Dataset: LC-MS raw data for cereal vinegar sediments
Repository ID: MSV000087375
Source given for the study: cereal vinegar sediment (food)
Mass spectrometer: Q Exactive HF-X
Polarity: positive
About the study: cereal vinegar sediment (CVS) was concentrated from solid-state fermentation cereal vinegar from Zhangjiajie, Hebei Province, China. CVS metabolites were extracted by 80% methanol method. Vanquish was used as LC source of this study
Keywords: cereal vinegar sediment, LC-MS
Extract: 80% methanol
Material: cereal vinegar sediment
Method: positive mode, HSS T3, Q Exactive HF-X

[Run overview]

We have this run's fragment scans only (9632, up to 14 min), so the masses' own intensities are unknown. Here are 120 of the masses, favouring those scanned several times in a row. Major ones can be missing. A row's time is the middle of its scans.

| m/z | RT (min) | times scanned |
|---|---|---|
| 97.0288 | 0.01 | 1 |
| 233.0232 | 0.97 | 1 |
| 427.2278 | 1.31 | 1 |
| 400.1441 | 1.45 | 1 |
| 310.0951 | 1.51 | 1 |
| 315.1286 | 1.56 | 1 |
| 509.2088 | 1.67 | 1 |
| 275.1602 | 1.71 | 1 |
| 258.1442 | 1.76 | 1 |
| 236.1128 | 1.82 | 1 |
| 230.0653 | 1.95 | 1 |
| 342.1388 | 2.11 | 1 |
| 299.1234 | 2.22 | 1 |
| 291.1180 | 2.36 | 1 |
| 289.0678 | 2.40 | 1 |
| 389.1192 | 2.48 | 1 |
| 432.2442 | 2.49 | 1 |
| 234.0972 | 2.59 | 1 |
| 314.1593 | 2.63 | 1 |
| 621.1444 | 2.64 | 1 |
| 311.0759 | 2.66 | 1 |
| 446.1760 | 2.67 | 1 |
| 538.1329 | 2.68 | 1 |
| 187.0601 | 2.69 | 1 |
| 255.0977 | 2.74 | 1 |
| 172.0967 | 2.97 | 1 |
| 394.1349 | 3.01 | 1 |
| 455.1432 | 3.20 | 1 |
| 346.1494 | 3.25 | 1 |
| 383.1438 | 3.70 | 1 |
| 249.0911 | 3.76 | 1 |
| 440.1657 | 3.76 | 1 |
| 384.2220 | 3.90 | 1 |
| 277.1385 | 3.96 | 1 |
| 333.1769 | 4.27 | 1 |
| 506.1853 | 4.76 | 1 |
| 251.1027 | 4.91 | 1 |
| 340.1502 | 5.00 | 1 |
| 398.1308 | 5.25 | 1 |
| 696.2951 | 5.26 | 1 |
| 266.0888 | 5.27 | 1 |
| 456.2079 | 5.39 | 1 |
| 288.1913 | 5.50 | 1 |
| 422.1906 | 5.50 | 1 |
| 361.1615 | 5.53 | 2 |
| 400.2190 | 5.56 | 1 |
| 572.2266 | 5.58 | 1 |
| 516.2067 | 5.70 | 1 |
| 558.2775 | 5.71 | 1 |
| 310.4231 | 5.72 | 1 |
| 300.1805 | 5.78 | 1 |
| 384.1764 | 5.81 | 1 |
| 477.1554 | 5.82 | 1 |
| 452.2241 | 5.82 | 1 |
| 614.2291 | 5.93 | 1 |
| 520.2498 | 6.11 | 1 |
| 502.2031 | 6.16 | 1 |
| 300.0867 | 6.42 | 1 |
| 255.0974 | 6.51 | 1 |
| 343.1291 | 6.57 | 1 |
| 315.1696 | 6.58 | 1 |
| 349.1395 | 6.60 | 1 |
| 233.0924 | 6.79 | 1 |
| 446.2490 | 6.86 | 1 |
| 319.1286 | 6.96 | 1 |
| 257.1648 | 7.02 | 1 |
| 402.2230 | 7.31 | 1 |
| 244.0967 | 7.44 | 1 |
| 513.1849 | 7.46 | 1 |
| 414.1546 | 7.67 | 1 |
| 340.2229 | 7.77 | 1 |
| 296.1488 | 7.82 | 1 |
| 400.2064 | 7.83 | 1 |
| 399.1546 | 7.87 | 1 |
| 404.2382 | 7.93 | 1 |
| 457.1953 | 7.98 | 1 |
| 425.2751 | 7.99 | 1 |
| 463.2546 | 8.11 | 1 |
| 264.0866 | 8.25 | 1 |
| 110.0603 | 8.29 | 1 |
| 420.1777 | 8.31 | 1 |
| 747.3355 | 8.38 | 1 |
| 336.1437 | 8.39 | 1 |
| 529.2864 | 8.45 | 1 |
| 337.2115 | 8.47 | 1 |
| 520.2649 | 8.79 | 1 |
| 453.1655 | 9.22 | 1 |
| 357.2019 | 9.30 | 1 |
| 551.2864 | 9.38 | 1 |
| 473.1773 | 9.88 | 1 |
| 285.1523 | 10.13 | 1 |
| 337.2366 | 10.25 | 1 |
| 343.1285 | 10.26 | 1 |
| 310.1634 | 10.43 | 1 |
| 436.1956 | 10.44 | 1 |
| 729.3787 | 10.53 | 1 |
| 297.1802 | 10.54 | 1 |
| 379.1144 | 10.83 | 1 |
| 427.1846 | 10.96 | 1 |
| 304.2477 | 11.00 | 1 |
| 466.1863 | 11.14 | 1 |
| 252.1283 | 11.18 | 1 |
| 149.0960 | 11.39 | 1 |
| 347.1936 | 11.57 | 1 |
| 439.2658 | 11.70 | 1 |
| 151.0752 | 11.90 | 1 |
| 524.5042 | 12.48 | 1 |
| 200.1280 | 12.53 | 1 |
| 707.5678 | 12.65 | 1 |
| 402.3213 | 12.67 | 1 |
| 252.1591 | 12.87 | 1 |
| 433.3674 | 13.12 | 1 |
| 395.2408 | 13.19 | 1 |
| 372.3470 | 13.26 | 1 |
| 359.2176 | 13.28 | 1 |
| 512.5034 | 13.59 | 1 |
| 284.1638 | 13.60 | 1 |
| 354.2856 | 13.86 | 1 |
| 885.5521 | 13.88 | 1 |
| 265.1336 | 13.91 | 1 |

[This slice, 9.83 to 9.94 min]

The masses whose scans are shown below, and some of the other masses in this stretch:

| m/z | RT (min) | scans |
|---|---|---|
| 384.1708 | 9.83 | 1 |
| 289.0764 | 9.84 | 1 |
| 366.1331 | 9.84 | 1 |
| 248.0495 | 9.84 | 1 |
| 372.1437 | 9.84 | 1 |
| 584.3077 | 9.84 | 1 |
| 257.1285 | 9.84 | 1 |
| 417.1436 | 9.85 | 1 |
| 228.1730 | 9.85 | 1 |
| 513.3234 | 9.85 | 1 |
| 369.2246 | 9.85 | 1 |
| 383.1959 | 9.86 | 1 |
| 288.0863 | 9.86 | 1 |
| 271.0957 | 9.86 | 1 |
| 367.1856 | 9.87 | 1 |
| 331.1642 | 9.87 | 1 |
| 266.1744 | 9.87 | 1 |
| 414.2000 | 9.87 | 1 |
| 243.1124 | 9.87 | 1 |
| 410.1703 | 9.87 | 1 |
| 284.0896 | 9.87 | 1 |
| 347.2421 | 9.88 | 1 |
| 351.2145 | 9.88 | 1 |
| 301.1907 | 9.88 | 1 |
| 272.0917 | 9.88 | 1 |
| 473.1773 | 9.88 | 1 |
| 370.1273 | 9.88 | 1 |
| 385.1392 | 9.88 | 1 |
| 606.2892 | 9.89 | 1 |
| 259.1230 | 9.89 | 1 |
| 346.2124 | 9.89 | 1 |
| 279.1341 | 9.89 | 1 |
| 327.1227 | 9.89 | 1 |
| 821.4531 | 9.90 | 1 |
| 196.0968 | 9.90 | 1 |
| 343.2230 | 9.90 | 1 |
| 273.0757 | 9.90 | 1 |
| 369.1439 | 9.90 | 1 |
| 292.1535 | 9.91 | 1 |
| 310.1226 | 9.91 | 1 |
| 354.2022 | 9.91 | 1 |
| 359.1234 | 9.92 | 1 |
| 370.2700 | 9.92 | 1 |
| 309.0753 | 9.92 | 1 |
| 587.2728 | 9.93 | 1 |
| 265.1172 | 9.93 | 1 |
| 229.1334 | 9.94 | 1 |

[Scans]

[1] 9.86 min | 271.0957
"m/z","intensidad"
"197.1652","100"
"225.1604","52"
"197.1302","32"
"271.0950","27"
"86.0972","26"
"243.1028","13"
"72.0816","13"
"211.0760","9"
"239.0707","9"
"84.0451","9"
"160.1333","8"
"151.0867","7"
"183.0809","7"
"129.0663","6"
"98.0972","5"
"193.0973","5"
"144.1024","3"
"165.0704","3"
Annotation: Neutral losses: CO to 243.1028. Small ions: 129.0663 C5H9N2O2+, 86.0972 C5H12N+, 84.0451 C4H6NO+, 72.0816 C4H10N+. Formula: undetermined. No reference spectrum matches.

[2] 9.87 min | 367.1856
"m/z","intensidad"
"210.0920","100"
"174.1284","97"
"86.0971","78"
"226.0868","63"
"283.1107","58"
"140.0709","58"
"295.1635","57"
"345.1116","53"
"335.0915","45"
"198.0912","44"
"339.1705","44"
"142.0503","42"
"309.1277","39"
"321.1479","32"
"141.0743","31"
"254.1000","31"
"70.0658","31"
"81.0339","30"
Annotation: Small ions: 174.1284 C12H16N+, 142.0503 C6H8NO3+, 140.0709 C7H10NO2+, 86.0971 C5H12N+, 81.0339 C5H5O+, 70.0658 C4H8N+. Formula: undetermined. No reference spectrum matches.

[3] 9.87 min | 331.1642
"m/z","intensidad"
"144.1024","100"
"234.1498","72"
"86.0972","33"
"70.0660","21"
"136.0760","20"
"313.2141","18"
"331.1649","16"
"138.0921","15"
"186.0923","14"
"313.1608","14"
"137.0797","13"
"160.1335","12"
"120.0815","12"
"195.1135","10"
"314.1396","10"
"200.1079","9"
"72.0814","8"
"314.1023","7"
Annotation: Ion formula probably C13H24ClN6O2+.
Fragment ions:
  331.1649 = C13H24ClN6O2+ precursor
  314.1396 = C13H21ClN5O2+ loss of NH3
  234.1498 = C9H21ClN5+ loss of C4H3NO2
  160.1335 = C8H18NO2+
  144.1024 = C7H14NO2+
  138.0921 = C8H12NO+
  136.0760 = C8H10NO+
  120.0815 = C8H10N+
  86.0972 = C5H12N+
  72.0814 = C4H10N+
  70.0660 = C4H8N+

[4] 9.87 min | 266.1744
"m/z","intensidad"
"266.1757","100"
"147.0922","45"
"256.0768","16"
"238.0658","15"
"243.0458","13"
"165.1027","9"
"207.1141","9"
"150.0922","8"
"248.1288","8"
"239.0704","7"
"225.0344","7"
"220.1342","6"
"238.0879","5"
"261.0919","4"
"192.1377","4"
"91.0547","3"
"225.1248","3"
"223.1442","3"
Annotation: Ion formula probably C15H24NO3+. The call may need more than this one scan.

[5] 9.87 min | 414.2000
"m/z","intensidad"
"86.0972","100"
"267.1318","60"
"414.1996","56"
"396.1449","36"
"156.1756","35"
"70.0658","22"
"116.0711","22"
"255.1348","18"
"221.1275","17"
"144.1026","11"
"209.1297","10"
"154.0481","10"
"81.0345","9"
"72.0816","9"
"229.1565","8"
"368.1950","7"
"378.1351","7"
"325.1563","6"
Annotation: Small ions: 156.1756 C10H22N+, 144.1026 C7H14NO2+, 116.0711 C5H10NO2+, 86.0972 C5H12N+, 72.0816 C4H10N+, 70.0658 C4H8N+. Formula: undetermined. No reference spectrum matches.

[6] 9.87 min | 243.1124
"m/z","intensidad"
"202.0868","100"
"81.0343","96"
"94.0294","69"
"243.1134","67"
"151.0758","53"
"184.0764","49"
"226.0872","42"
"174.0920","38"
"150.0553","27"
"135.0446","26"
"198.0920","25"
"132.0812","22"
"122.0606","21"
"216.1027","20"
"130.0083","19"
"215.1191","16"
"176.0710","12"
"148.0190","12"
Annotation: Precursor ion composition C14H15N2O2+; no structure assigned.
Fragment ions:
  243.1134 = C14H15N2O2+ precursor
  226.0872 = C14H12NO2+ loss of NH3
  216.1027 = C13H14NO2+ loss of HCN
  215.1191 = C13H15N2O+ loss of CO
  202.0868 = C12H12NO2+ loss of C2H3N
  198.0920 = C13H12NO+ loss of CH3NO
  184.0764 = C12H10NO+ loss of C2H5NO
  176.0710 = C10H10NO2+ loss of C4H5N
  174.0920 = C11H12NO+ loss of C3H3NO
  151.0758 = C9H11O2+ loss of C5H4N2
  150.0553 = C8H8NO2+ loss of C6H7N
  135.0446 = C8H7O2+
  132.0812 = C9H10N+
  122.0606 = C7H8NO+
  94.0294 = C5H4NO+
  81.0343 = C5H5O+

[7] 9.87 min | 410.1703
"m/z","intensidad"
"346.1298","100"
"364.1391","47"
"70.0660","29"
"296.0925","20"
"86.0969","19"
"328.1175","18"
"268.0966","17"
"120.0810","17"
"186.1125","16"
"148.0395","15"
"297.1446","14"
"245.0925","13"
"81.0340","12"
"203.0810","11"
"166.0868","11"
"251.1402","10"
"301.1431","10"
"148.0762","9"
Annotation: Small ions: 148.0395 C8H6NO2+, 120.0810 C8H10N+, 86.0969 C5H12N+, 81.0340 C5H5O+, 70.0660 C4H8N+. Formula: undetermined. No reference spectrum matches.

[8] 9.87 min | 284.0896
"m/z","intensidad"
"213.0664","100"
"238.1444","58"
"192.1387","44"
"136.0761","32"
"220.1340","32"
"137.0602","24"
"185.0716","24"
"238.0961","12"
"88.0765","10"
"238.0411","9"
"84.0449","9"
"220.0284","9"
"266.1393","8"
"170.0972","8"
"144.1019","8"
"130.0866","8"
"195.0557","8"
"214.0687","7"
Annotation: Reads as calcium adduct ion (CaC7H20N2O7+).

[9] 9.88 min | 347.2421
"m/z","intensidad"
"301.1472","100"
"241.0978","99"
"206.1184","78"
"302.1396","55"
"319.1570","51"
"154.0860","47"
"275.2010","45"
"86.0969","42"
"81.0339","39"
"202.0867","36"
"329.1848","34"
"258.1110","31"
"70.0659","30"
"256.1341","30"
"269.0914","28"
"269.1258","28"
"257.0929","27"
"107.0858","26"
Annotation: Small ions: 107.0858 C8H11+, 86.0969 C5H12N+, 81.0339 C5H5O+, 70.0659 C4H8N+. Formula: undetermined. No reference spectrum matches.

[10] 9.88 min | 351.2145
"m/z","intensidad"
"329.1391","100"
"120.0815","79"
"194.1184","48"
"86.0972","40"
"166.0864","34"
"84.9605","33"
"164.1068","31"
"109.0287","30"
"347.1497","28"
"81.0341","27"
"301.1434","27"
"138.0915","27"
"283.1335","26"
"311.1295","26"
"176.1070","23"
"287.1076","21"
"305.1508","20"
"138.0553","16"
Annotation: Small ions: 138.0915 C8H12NO+, 138.0553 C7H8NO2+, 120.0815 C8H10N+, 109.0287 C6H5O2+, 86.0972 C5H12N+, 81.0341 C5H5O+. Formula: undetermined. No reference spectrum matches.

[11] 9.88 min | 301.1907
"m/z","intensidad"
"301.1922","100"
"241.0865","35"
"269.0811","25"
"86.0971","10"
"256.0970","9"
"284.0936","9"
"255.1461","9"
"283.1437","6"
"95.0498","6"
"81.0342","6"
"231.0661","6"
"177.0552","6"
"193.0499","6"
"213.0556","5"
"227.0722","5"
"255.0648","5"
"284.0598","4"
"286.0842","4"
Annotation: Likely metal adduct ion.

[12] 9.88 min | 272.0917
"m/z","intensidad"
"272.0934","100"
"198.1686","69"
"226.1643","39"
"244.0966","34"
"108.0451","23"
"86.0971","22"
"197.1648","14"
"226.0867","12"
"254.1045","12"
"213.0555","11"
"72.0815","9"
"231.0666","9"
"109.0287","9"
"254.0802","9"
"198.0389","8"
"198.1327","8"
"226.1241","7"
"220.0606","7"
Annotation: Ion formula probably C15H14NO4+.

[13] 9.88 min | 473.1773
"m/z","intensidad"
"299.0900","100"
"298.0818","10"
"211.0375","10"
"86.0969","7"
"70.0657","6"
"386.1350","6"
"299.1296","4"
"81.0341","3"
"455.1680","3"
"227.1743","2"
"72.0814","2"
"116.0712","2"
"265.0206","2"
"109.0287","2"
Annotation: Small ions: 86.0969 C5H12N+, 70.0657 C4H8N+. Formula: undetermined. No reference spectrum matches.

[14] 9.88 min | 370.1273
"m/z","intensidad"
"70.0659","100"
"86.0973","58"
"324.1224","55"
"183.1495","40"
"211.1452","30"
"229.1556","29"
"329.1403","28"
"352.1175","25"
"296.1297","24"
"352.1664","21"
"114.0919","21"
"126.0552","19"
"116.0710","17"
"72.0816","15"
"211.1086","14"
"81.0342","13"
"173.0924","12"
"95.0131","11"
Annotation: Neutral losses: H2O to 352.1175, C2H2O3 to 296.1297. Small ions: 173.0924 C7H13N2O3+, 126.0552 C6H8NO2+, 116.0710 C5H10NO2+, 114.0919 C6H12NO+, 95.0131 C5H3O2+, 86.0973 C5H12N+, 81.0342 C5H5O+, 72.0816 C4H10N+, 70.0659 C4H8N+. Formula: undetermined. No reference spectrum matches.

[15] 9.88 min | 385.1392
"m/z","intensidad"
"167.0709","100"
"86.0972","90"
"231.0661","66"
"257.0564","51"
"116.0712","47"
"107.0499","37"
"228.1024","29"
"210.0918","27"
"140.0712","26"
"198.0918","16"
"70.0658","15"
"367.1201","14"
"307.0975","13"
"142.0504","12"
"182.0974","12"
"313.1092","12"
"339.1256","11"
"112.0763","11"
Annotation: Candidate ion formulas, none certain: C20H21N2O6+, score 0.83. The first would be C20H20N2O6 as [M+H]+. Assuming C20H21N2O6+: assigned product ions: 313.1092 C18H17O5+, 307.0975 C19H15O4+, 257.0564 C13H9N2O4+, 231.0661 C13H11O4+, 228.1024 C14H14NO2+, 210.0918 C14H12NO+, 198.0918 C13H12NO+, 182.0974 C13H12N+, 167.0709 C9H11O3+, 142.0504 C6H8NO3+, 140.0712 C7H10NO2+, 116.0712 C5H10NO2+, 112.0763 C6H10NO+, 107.0499 C7H7O+, 86.0972 C5H12N+, 70.0658 C4H8N+. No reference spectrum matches.

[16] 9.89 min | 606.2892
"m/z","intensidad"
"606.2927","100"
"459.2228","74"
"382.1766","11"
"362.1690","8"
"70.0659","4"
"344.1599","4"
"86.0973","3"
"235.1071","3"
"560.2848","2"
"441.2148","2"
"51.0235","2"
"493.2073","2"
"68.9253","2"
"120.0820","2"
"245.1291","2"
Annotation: Likely formula C30H41N5O7 ([M+Na]+, ion C30H41N5NaO7+). Likely class: Polypeptides.
Fragment ions:
  606.2927 = C30H41N5NaO7+ precursor
  459.2228 = C21H32N4NaO6+
  362.1690 = C13H24N5O7+
  344.1599 = C16H23N3NaO4+
  86.0973 = C5H12N+
  70.0659 = C4H8N+

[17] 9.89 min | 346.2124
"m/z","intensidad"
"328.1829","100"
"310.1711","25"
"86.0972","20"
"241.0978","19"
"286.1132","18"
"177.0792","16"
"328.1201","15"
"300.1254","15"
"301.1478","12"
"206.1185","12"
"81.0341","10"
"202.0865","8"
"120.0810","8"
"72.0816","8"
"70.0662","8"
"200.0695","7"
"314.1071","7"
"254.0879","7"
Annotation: Small ions: 120.0810 C8H10N+, 86.0972 C5H12N+, 81.0341 C5H5O+, 72.0816 C4H10N+. Formula: undetermined. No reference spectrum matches.

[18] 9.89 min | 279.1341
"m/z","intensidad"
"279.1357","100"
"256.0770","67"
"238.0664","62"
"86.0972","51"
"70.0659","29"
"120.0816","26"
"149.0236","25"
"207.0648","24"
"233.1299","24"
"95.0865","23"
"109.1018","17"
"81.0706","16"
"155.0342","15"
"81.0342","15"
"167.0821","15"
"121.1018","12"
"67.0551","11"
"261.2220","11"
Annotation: Ion formula probably C14H19N2O4+. This ion alone may not settle the call.
Fragment ions:
  279.1357 = C14H19N2O4+ precursor
  233.1299 = C13H17N2O2+ loss of CH2O2
  167.0821 = C8H11N2O2+
  155.0342 = C7H7O4+
  149.0236 = C8H5O3+
  121.1018 = C9H13+
  120.0816 = C8H10N+
  109.1018 = C8H13+
  95.0865 = C7H11+
  86.0972 = C5H12N+
  81.0706 = C6H9+
  81.0342 = C5H5O+
  70.0659 = C4H8N+
  67.0551 = C5H7+

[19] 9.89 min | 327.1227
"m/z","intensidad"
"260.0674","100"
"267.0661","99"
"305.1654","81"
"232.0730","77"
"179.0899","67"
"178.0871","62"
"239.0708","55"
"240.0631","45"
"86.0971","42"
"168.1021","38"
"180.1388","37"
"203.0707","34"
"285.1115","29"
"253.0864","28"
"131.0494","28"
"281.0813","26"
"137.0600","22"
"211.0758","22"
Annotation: Neutral losses: C2H6O to 281.0813. Small ions: 86.0971 C5H12N+. Formula: undetermined. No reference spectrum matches.

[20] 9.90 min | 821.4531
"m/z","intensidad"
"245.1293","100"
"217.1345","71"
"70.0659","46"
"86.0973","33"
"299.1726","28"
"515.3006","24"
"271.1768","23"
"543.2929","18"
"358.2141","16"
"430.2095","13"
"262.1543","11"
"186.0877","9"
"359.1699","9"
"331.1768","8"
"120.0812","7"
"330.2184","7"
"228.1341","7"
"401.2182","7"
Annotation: Small ions: 120.0812 C8H10N+, 86.0973 C5H12N+, 70.0659 C4H8N+. Formula: undetermined. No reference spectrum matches.

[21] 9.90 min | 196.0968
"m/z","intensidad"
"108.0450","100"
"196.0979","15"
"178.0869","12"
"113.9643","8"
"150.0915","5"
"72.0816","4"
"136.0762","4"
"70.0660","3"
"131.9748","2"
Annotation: The ion is C10H14NO3+.
Fragment ions:
  196.0979 = C10H14NO3+ precursor
  178.0869 = C10H12NO2+ loss of H2O
  150.0915 = C9H12NO+ loss of CH2O2
  108.0450 = C6H6NO+ loss of C4H8O2

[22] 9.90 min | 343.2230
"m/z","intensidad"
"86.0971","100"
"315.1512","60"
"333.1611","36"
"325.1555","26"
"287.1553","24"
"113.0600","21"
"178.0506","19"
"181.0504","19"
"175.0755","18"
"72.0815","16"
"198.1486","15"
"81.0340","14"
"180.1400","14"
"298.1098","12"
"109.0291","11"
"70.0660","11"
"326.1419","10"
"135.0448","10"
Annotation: Ion formula probably C17H31N2O5+. Likely class: Carboxylic acids and derivatives.
Fragment ions:
  181.0504 = C9H9O4+
  180.1400 = C11H18NO+
  178.0506 = C9H8NO3+
  175.0755 = C11H11O2+
  135.0448 = C8H7O2+
  113.0600 = C6H9O2+
  109.0291 = C6H5O2+
  86.0971 = C5H12N+
  81.0340 = C5H5O+
  72.0815 = C4H10N+
  70.0660 = C4H8N+

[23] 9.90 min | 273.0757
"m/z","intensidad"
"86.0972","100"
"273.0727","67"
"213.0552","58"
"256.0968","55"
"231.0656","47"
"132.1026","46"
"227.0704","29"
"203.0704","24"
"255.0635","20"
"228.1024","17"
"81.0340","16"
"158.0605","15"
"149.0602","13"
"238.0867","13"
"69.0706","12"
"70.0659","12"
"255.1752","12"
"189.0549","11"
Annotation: Neutral losses: C2H2O to 231.0656, CH2O2 to 227.0704, C2H4O2 to 213.0552. Small ions: 132.1026 C6H14NO2+, 86.0972 C5H12N+, 81.0340 C5H5O+, 70.0659 C4H8N+, 69.0706 C5H9+. Formula: undetermined. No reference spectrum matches.

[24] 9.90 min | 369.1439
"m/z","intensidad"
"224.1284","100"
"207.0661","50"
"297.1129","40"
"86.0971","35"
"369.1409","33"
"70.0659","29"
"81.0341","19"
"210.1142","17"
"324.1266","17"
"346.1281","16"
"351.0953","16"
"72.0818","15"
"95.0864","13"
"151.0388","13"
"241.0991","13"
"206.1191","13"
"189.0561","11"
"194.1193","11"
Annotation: Ion formula probably C20H21N2O5+. This ion alone may not settle the call.
Fragment ions:
  297.1129 = C18H17O4+ loss of C2H4N2O
  241.0991 = C14H13N2O2+
  210.1142 = C11H16NO3+
  207.0661 = C11H11O4+
  206.1191 = C12H16NO2+
  194.1193 = C11H16NO2+
  189.0561 = C11H9O3+
  151.0388 = C8H7O3+
  95.0864 = C7H11+
  86.0971 = C5H12N+
  81.0341 = C5H5O+
  72.0818 = C4H10N+
  70.0659 = C4H8N+

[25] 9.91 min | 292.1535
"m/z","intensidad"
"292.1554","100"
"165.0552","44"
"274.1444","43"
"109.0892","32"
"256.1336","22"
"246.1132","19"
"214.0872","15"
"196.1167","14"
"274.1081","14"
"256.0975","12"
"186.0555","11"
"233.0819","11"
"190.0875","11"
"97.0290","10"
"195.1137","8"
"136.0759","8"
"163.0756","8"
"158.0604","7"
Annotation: The ion is C16H22NO4+.
Fragment ions:
  292.1554 = C16H22NO4+ precursor
  274.1444 = C16H20NO3+ loss of H2O
  256.1336 = C16H18NO2+ loss of 2 H2O
  246.1132 = C14H16NO3+ loss of C2H6O
  233.0819 = C13H13O4+ loss of C3H9N
  214.0872 = C13H12NO2+
  190.0875 = C11H12NO2+
  165.0552 = C9H9O3+
  163.0756 = C10H11O2+
  158.0604 = C10H8NO+
  136.0759 = C8H10NO+
  97.0290 = C5H5O2+

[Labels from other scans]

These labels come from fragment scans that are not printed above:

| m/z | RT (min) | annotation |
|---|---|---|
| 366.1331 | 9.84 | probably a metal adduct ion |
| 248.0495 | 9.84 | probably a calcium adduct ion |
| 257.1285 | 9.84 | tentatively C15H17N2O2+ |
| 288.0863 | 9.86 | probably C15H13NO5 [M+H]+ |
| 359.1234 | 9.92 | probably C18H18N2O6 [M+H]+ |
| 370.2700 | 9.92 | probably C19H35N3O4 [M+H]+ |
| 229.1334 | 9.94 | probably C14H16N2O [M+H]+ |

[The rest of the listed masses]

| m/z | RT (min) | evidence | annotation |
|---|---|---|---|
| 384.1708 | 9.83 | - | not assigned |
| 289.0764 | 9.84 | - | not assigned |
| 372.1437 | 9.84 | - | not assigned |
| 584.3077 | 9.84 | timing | probably [M+H]+ of the molecule that gives 606.2892 (C30H41N5O7) |
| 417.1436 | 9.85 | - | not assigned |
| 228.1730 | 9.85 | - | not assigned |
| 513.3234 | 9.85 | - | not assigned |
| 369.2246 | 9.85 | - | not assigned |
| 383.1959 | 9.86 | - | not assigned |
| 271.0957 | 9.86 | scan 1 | not assigned |
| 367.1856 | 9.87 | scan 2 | not assigned |
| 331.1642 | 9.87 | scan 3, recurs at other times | tentatively C13H24ClN6O2+ (perhaps background, or a peak's tail) |
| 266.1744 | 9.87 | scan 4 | tentatively C15H24NO3+ |
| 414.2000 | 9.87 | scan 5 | not assigned |
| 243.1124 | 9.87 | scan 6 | C14H15N2O2+ |
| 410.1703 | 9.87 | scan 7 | not assigned |
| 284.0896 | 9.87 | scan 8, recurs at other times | probably a calcium adduct ion (perhaps background, or a peak's tail) |
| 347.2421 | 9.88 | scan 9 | not assigned |
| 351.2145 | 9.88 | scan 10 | not assigned |
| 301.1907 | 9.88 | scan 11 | probably a metal adduct ion |
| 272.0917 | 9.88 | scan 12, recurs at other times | tentatively C15H14NO4+ (perhaps background, or a peak's tail) |
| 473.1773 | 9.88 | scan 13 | not assigned |
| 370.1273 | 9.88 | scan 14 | not assigned |
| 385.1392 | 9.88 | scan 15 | not assigned |
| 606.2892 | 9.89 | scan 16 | probably C30H41N5O7 [M+Na]+ |
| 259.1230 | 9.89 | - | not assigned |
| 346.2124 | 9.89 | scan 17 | not assigned |
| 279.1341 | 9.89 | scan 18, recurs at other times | tentatively C14H19N2O4+ (perhaps background, or a peak's tail) |
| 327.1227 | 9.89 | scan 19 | not assigned |
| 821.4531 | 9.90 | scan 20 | not assigned |
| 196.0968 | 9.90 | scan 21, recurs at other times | C10H14NO3+ (perhaps background, or a peak's tail) |
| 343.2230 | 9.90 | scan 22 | tentatively C17H31N2O5+ |
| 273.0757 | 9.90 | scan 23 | not assigned |
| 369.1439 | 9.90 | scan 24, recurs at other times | tentatively C20H21N2O5+ (perhaps background, or a peak's tail) |
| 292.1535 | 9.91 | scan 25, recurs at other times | C16H22NO4+ (perhaps background, or a peak's tail) |
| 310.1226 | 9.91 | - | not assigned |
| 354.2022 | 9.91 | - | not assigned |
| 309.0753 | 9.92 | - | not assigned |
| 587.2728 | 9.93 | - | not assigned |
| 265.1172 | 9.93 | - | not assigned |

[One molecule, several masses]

- At 9.89 min, 2 masses probably come from one molecule, C30H41N5O7: 606.2892 [M+Na]+ and 584.3077 [M+H]+.